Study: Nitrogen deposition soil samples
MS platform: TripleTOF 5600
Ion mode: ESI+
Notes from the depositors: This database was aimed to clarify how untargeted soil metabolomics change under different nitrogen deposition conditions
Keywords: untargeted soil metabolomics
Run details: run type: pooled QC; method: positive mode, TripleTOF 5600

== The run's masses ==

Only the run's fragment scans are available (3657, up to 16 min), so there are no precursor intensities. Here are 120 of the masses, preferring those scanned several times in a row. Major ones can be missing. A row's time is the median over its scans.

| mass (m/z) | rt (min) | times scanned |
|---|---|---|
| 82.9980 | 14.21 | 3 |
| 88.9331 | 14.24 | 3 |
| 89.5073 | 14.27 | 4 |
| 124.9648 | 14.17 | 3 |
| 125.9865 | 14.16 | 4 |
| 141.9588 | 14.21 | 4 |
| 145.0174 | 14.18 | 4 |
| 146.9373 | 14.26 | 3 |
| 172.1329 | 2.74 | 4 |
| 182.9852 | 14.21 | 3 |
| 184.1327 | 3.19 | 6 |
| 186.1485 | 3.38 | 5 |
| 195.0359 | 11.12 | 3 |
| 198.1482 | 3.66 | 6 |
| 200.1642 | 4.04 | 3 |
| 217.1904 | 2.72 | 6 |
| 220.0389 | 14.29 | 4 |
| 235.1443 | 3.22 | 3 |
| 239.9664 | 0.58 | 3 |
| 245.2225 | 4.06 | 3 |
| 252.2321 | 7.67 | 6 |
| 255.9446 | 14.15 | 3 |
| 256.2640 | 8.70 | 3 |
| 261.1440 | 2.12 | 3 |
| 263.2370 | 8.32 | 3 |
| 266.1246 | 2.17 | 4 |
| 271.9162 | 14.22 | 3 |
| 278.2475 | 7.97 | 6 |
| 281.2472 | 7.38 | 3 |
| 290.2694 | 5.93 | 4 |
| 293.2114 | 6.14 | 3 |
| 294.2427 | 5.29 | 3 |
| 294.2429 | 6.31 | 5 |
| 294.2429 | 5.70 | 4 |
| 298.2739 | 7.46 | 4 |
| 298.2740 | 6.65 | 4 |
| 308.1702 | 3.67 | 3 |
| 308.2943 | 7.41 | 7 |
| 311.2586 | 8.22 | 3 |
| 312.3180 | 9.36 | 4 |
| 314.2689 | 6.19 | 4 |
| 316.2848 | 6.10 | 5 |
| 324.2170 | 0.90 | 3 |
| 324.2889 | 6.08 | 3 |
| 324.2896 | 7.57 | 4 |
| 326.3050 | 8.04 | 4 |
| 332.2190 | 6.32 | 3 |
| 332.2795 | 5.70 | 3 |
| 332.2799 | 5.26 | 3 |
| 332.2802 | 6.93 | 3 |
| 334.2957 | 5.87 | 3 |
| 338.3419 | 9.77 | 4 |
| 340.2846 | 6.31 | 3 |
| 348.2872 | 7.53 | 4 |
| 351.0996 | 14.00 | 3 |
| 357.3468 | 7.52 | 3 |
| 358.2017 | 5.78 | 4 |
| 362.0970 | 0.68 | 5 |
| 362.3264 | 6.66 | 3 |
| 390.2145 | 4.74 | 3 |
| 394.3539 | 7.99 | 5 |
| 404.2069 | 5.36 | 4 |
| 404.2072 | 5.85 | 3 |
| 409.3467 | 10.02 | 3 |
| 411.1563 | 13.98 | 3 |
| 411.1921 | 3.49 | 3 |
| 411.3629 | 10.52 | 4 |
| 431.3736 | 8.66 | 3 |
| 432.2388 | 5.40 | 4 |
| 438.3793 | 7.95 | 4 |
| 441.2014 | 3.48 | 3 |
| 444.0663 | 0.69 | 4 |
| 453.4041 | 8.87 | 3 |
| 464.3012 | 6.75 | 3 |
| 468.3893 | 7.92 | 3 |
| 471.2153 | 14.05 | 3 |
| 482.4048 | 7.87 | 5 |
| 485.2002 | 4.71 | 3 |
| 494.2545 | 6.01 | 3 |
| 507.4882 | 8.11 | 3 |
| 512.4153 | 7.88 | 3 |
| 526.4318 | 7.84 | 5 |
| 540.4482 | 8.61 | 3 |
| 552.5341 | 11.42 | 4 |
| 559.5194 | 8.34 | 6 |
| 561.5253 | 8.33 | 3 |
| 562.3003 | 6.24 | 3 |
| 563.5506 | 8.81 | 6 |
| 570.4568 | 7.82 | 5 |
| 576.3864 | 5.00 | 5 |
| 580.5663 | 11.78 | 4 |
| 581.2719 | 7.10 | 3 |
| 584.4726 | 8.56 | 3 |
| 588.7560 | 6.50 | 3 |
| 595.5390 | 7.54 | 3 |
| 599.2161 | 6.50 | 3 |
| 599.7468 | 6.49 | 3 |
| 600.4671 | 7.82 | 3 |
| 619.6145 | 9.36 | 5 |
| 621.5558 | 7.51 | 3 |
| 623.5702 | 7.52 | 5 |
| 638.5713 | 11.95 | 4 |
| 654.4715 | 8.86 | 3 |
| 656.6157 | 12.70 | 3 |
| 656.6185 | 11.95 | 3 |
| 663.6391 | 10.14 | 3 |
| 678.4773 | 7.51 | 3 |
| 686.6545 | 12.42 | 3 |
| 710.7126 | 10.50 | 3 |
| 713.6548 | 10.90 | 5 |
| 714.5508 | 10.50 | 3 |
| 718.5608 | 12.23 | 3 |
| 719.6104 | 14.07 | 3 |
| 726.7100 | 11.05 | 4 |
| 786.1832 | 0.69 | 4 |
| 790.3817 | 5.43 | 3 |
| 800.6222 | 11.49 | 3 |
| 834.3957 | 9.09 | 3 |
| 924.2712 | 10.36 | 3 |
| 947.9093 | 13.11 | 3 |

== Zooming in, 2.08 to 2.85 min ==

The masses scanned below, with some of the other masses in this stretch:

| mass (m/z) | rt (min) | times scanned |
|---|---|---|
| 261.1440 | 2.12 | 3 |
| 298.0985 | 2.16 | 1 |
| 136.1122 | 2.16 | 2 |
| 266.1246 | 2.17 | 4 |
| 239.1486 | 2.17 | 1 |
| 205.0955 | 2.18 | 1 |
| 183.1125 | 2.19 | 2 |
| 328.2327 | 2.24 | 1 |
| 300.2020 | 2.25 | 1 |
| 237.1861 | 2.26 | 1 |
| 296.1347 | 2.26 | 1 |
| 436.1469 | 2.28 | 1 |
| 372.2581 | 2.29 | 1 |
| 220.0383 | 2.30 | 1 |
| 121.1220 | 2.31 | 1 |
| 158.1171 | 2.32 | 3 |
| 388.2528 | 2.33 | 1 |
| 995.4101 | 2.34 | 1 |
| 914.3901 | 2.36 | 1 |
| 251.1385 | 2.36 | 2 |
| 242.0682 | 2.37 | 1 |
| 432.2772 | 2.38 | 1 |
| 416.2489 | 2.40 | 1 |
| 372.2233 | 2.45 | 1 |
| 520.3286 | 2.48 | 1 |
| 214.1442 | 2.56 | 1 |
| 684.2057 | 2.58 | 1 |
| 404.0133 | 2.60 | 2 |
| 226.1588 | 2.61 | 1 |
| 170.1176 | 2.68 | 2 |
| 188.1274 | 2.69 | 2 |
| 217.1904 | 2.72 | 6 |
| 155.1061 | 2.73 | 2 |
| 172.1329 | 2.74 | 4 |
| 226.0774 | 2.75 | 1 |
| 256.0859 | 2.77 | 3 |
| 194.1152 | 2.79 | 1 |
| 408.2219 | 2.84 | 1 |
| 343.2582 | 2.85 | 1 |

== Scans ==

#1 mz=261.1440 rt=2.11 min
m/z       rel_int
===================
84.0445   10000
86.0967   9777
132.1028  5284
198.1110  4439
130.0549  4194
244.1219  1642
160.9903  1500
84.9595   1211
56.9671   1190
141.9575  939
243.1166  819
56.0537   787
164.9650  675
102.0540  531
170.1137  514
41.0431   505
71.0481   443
[M+H]+ of C11H20N2O5; probably gamma-Glutamylleucine, CC(C)CC(NC(=O)CCC(N)C(=O)O)C(=O)O or a near isomer. Likely class: Carboxylic acids and derivatives. A better scan would help confirm this.
Ranked candidates for C11H20N2O5 [M+H]+:
gamma-Glutamylleucine, CC(C)CC(NC(=O)CCC(N)C(=O)O)C(=O)O (43%)
gamma-Glu-Ile, CCC(C)C(NC(=O)CCC(N)C(=O)O)C(=O)O (4%)
CC(C)CC(NC(CCC(N)=O)C(=O)O)C(=O)O (3%)
Glu-Leu, CC(C)CC(NC(=O)C(N)CCC(=O)O)C(=O)O (3%)
other (47%)
Peak assignments:
71.0481 C4H7O+
84.0445 C4H6NO+
86.0967 C5H12N+
102.0540 C4H8NO2+
132.1028 C6H14NO2+

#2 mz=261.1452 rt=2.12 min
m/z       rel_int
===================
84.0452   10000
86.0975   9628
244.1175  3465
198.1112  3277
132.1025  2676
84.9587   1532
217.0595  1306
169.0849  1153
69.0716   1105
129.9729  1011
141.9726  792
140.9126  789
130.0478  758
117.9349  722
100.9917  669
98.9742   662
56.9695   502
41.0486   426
[M+H]+ of C11H20N2O5; a weak lead is gamma-Glutamylleucine, CC(C)CC(NC(=O)CCC(N)C(=O)O)C(=O)O or something close to it. Likely class: Carboxylic acids and derivatives.
Peak assignments:
84.0452 C4H6NO+
86.0975 C5H12N+
132.1025 C6H14NO2+
169.0849 C9H13O3+ (C2H8N2O2 lost)
198.1112 C10H16NO3+ (CH5NO2 lost)
244.1175 C11H18NO5+ (NH3 lost)

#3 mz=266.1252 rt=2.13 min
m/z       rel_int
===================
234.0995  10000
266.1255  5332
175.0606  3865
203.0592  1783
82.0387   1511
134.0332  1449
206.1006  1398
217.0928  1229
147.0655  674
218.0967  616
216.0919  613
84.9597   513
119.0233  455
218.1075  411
Mass differences fit CH4O to 234.0995.

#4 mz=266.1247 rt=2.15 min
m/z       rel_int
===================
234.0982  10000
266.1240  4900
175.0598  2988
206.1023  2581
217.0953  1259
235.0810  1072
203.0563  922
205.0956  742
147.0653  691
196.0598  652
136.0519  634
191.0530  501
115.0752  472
C11H16N5O3+; most likely C11H15N5O3 as [M+H]+. No structure assigned.
Peak assignments:
115.0752 C6H11O2+
203.0563 C9H7N4O2+
206.1023 C9H12N5O+ (C2H4O2 lost)
217.0953 C10H11N5O+•
234.0982 C10H12N5O2+ (CH4O lost)
266.1240 C11H16N5O3+ precursor

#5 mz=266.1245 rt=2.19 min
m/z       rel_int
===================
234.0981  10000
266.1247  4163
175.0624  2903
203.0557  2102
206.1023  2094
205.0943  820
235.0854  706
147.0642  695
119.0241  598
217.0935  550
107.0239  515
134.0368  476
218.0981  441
C11H16N5O3+; most likely C11H15N5O3 as [M+H]+. No structure assigned.
Peak assignments:
107.0239 C5H3N2O+
175.0624 C8H7N4O+ (C3H9NO2 lost)
203.0557 C9H7N4O2+
206.1023 C9H12N5O+ (C2H4O2 lost)
234.0981 C10H12N5O2+ (CH4O lost)
266.1247 C11H16N5O3+ precursor

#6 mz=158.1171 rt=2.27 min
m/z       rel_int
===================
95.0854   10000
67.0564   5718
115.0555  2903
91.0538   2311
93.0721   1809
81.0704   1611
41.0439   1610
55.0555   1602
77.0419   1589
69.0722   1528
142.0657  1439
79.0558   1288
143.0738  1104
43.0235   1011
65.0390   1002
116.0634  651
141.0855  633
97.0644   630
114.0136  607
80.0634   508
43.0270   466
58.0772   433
Ion formula C8H16NO2+; adduct and structure open. A better scan would help confirm this.

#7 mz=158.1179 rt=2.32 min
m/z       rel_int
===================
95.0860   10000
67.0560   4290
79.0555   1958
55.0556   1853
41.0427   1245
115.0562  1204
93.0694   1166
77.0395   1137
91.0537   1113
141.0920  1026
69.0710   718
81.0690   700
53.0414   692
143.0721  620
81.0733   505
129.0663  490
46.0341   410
Ion formula C8H16NO2+; adduct and structure open. A better scan would help confirm this.
Peak assignments:
69.0710 C5H9+ (C3H7NO2 lost)
77.0395 C6H5+
81.0690 C6H9+ (C2H7NO2 lost)
91.0537 C7H7+
93.0694 C7H9+
95.0860 C7H11+ (CH5NO2 lost)
141.0920 C8H13O2+ (NH3 lost)

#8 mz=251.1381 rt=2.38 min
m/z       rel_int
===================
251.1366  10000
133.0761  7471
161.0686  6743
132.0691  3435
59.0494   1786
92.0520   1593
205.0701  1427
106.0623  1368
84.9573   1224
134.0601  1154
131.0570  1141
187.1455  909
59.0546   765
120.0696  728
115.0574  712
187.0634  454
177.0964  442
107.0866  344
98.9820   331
By mass alone: 133.0761 C8H9N2+, 59.0494 C3H7O+.

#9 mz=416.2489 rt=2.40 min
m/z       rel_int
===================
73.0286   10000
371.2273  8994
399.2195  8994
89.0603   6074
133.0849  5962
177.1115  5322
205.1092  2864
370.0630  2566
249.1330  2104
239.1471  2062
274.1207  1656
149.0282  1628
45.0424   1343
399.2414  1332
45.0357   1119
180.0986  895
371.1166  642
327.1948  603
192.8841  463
Ion formula C17H38NO10+; adduct and structure open.
Peak assignments:
73.0286 C3H5O2+
89.0603 C4H9O2+
133.0849 C6H13O3+
177.1115 C8H17O4+
205.1092 C12H15NO2+•
371.2273 C16H35O9+ (CH3NO lost)

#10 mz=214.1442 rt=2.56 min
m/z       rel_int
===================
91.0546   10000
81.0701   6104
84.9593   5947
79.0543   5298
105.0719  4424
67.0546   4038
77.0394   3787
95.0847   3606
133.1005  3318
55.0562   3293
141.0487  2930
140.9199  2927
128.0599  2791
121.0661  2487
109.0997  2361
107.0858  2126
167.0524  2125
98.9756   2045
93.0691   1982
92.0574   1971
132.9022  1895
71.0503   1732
Ion formula C11H20NO3+; adduct and structure open.
Peak assignments:
67.0546 C5H7+
71.0503 C4H7O+
77.0394 C6H5+
79.0543 C6H7+
81.0701 C6H9+
91.0546 C7H7+
93.0691 C7H9+
95.0847 C7H11+
107.0858 C8H11+
133.1005 C10H13+

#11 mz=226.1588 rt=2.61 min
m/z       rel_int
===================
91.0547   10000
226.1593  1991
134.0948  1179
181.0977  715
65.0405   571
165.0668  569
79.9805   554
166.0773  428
Tentative composition C16H20N+. This spectrum alone may not be enough to confirm it.
Peak assignments:
91.0547 C7H7+
226.1593 C16H20N+ precursor

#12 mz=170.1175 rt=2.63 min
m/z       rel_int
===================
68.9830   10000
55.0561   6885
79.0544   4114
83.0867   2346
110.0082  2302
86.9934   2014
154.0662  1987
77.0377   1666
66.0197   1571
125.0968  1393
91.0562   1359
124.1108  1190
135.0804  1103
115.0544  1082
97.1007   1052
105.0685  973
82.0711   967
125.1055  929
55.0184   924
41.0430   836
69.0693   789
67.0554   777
Ion formula C9H16NO2+; adduct and structure open. Some main peaks are unassigned, so the spectrum may be mixed.

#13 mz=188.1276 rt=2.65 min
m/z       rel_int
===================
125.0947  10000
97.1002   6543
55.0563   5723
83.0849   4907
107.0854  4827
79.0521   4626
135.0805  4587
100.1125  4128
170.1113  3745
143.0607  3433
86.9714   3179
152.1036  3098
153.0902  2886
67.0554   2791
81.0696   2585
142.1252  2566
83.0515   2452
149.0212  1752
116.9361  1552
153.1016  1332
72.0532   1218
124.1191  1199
Ion formula C9H18NO3+; adduct and structure open. A better scan would help confirm this.

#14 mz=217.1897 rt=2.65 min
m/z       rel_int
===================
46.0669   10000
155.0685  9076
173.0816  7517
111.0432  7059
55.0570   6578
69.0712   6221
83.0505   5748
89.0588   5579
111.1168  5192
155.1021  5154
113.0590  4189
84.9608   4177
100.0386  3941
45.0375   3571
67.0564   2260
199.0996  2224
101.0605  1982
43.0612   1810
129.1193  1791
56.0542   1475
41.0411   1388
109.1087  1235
By mass alone: 111.1168 C8H15+, 89.0588 C4H9O2+. Commonly read as 89.0588 (polyethylene glycol unit), though other structures fit.

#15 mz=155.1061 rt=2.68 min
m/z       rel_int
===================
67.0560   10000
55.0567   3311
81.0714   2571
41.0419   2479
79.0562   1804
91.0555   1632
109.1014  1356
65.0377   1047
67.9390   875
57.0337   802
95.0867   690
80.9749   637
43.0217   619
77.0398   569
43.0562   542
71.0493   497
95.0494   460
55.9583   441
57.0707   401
Ion formula C9H15O2+; adduct and structure open. A better scan would help confirm this. Some main peaks are unassigned, so the spectrum may be mixed.

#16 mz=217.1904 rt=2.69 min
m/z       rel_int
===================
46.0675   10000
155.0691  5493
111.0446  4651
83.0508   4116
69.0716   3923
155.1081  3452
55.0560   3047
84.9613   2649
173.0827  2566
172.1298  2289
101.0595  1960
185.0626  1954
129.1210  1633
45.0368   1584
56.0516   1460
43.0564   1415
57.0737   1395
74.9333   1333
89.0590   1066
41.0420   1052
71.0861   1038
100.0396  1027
By mass alone: 89.0590 C4H9O2+, 71.0861 C5H11+.

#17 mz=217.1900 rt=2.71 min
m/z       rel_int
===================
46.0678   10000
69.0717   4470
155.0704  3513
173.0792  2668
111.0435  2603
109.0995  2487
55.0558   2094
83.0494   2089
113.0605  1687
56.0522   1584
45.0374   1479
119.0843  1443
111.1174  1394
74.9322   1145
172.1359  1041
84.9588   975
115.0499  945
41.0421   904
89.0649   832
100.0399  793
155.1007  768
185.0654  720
By mass alone: 111.1174 C8H15+.

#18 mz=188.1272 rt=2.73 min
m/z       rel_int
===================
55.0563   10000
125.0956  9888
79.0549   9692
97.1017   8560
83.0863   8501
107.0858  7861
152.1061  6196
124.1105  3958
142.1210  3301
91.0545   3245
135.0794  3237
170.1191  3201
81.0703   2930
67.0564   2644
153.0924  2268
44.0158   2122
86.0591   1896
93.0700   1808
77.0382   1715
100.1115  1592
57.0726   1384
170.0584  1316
C9H18NO3+; most likely C9H17NO3 as [M+H]+. No structure assigned.
Peak assignments:
77.0382 C6H5+
79.0549 C6H7+
81.0703 C6H9+
83.0863 C6H11+
86.0591 C4H8NO+
91.0545 C7H7+
93.0700 C7H9+
97.1017 C7H13+ (C2H5NO3 lost)
100.1115 C6H14N+ (C3H4O3 lost)
107.0858 C8H11+
125.0956 C8H13O+ (CH5NO2 lost)
135.0794 C9H11O+ (2 H2O + NH3 lost)
152.1061 C9H14NO+ (2 H2O lost)

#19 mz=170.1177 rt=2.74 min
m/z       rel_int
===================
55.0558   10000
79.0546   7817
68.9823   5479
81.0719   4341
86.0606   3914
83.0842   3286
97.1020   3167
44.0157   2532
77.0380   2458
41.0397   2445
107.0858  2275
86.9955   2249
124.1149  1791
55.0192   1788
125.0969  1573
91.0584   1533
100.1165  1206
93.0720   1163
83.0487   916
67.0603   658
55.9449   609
C9H16NO2+; most likely C9H15NO2 as [M+H]+. No structure assigned.

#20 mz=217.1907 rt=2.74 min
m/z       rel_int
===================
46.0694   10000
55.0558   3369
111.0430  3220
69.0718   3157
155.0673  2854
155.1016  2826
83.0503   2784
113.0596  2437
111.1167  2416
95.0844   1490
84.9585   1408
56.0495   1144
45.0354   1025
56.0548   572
By mass alone: 111.1167 C8H15+, 56.0495 C3H6N+.

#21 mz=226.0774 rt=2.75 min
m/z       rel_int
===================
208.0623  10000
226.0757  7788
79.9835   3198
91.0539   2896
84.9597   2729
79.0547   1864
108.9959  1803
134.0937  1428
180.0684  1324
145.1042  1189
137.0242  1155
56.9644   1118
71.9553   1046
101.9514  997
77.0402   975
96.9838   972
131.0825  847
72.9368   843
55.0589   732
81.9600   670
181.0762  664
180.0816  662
No confident match or formula.

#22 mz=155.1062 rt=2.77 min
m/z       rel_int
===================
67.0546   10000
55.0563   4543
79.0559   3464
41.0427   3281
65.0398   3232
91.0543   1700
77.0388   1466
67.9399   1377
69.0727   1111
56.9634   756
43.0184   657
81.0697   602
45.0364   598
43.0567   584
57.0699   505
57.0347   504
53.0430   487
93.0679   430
C9H15O2+; most likely C9H14O2 as [M+H]+. No structure assigned.

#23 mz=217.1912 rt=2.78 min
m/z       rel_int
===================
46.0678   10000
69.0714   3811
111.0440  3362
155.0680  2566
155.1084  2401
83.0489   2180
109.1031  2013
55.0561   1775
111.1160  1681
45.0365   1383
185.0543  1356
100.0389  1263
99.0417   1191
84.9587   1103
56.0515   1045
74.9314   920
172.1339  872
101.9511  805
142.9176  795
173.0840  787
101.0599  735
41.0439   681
Tentative composition C11H25N2O2+. Some main peaks are unassigned, so the spectrum may be mixed.

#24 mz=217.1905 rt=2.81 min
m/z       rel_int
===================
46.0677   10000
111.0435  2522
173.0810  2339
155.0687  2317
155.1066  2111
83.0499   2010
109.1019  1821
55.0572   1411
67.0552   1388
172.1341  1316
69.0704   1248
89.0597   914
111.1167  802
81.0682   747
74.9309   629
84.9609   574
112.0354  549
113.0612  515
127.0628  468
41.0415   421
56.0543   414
By mass alone: 172.1341 C9H18NO2+, 111.1167 C8H15+, 89.0597 C4H9O2+, 69.0704 C5H9+.

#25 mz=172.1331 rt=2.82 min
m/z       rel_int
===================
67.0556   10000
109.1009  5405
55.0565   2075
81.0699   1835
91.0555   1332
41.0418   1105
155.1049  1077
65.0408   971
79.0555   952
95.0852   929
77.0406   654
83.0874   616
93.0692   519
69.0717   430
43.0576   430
Elutes with scan 22, and the two masses fit one molecule, C9H14O2, as [M+H]+ there and [M+NH4]+ here. So this ion is probably C9H18NO2+.

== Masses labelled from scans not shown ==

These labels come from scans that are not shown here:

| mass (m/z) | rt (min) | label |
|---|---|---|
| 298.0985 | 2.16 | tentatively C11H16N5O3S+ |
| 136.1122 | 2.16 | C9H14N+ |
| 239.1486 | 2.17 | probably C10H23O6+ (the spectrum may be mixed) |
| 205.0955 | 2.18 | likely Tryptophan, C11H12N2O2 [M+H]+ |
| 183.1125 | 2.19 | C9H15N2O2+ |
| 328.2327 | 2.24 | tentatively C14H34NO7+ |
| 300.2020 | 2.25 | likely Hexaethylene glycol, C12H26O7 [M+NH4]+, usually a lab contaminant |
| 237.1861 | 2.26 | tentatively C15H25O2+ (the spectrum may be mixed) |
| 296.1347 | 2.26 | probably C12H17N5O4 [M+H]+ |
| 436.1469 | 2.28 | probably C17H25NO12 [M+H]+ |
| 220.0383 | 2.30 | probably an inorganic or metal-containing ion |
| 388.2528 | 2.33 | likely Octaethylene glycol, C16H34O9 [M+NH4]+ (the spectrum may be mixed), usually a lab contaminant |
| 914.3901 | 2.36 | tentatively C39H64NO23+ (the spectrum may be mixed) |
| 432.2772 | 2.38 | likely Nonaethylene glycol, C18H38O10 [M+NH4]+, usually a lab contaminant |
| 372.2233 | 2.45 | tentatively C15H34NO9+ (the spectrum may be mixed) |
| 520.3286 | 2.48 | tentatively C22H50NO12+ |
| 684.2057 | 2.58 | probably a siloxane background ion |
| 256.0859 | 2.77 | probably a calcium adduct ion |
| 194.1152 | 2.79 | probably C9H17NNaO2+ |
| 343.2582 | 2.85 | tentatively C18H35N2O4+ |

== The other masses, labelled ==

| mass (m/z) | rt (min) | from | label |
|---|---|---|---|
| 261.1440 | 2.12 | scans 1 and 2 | likely gamma-Glutamylleucine or an isomer, C11H20N2O5 [M+H]+ |
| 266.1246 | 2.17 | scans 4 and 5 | probably C11H15N5O3 [M+H]+ |
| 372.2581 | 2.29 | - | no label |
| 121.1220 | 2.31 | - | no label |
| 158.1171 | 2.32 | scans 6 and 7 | probably C8H16NO2+ |
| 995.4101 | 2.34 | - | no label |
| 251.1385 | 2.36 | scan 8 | no label |
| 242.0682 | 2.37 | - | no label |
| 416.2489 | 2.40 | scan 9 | C17H38NO10+ |
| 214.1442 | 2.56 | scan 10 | C11H20NO3+ |
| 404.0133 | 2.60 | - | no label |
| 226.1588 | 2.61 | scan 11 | tentatively C16H20N+ |
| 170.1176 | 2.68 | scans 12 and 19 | probably C9H15NO2 [M+H]+ |
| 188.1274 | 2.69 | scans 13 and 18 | probably C9H17NO3 [M+H]+ |
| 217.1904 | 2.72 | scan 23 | tentatively C11H25N2O2+ (the spectrum may be mixed) |
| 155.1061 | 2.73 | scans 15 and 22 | probably C9H14O2 [M+H]+ |
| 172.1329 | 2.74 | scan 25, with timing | probably [M+NH4]+ of the molecule that gives 155.1061 (C9H14O2) |
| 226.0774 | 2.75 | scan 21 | no label |
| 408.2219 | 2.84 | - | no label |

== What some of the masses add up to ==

- At 2.73 min, 2 masses probably come from one molecule, C9H14O2: 155.1061 [M+H]+ and 172.1329 [M+NH4]+.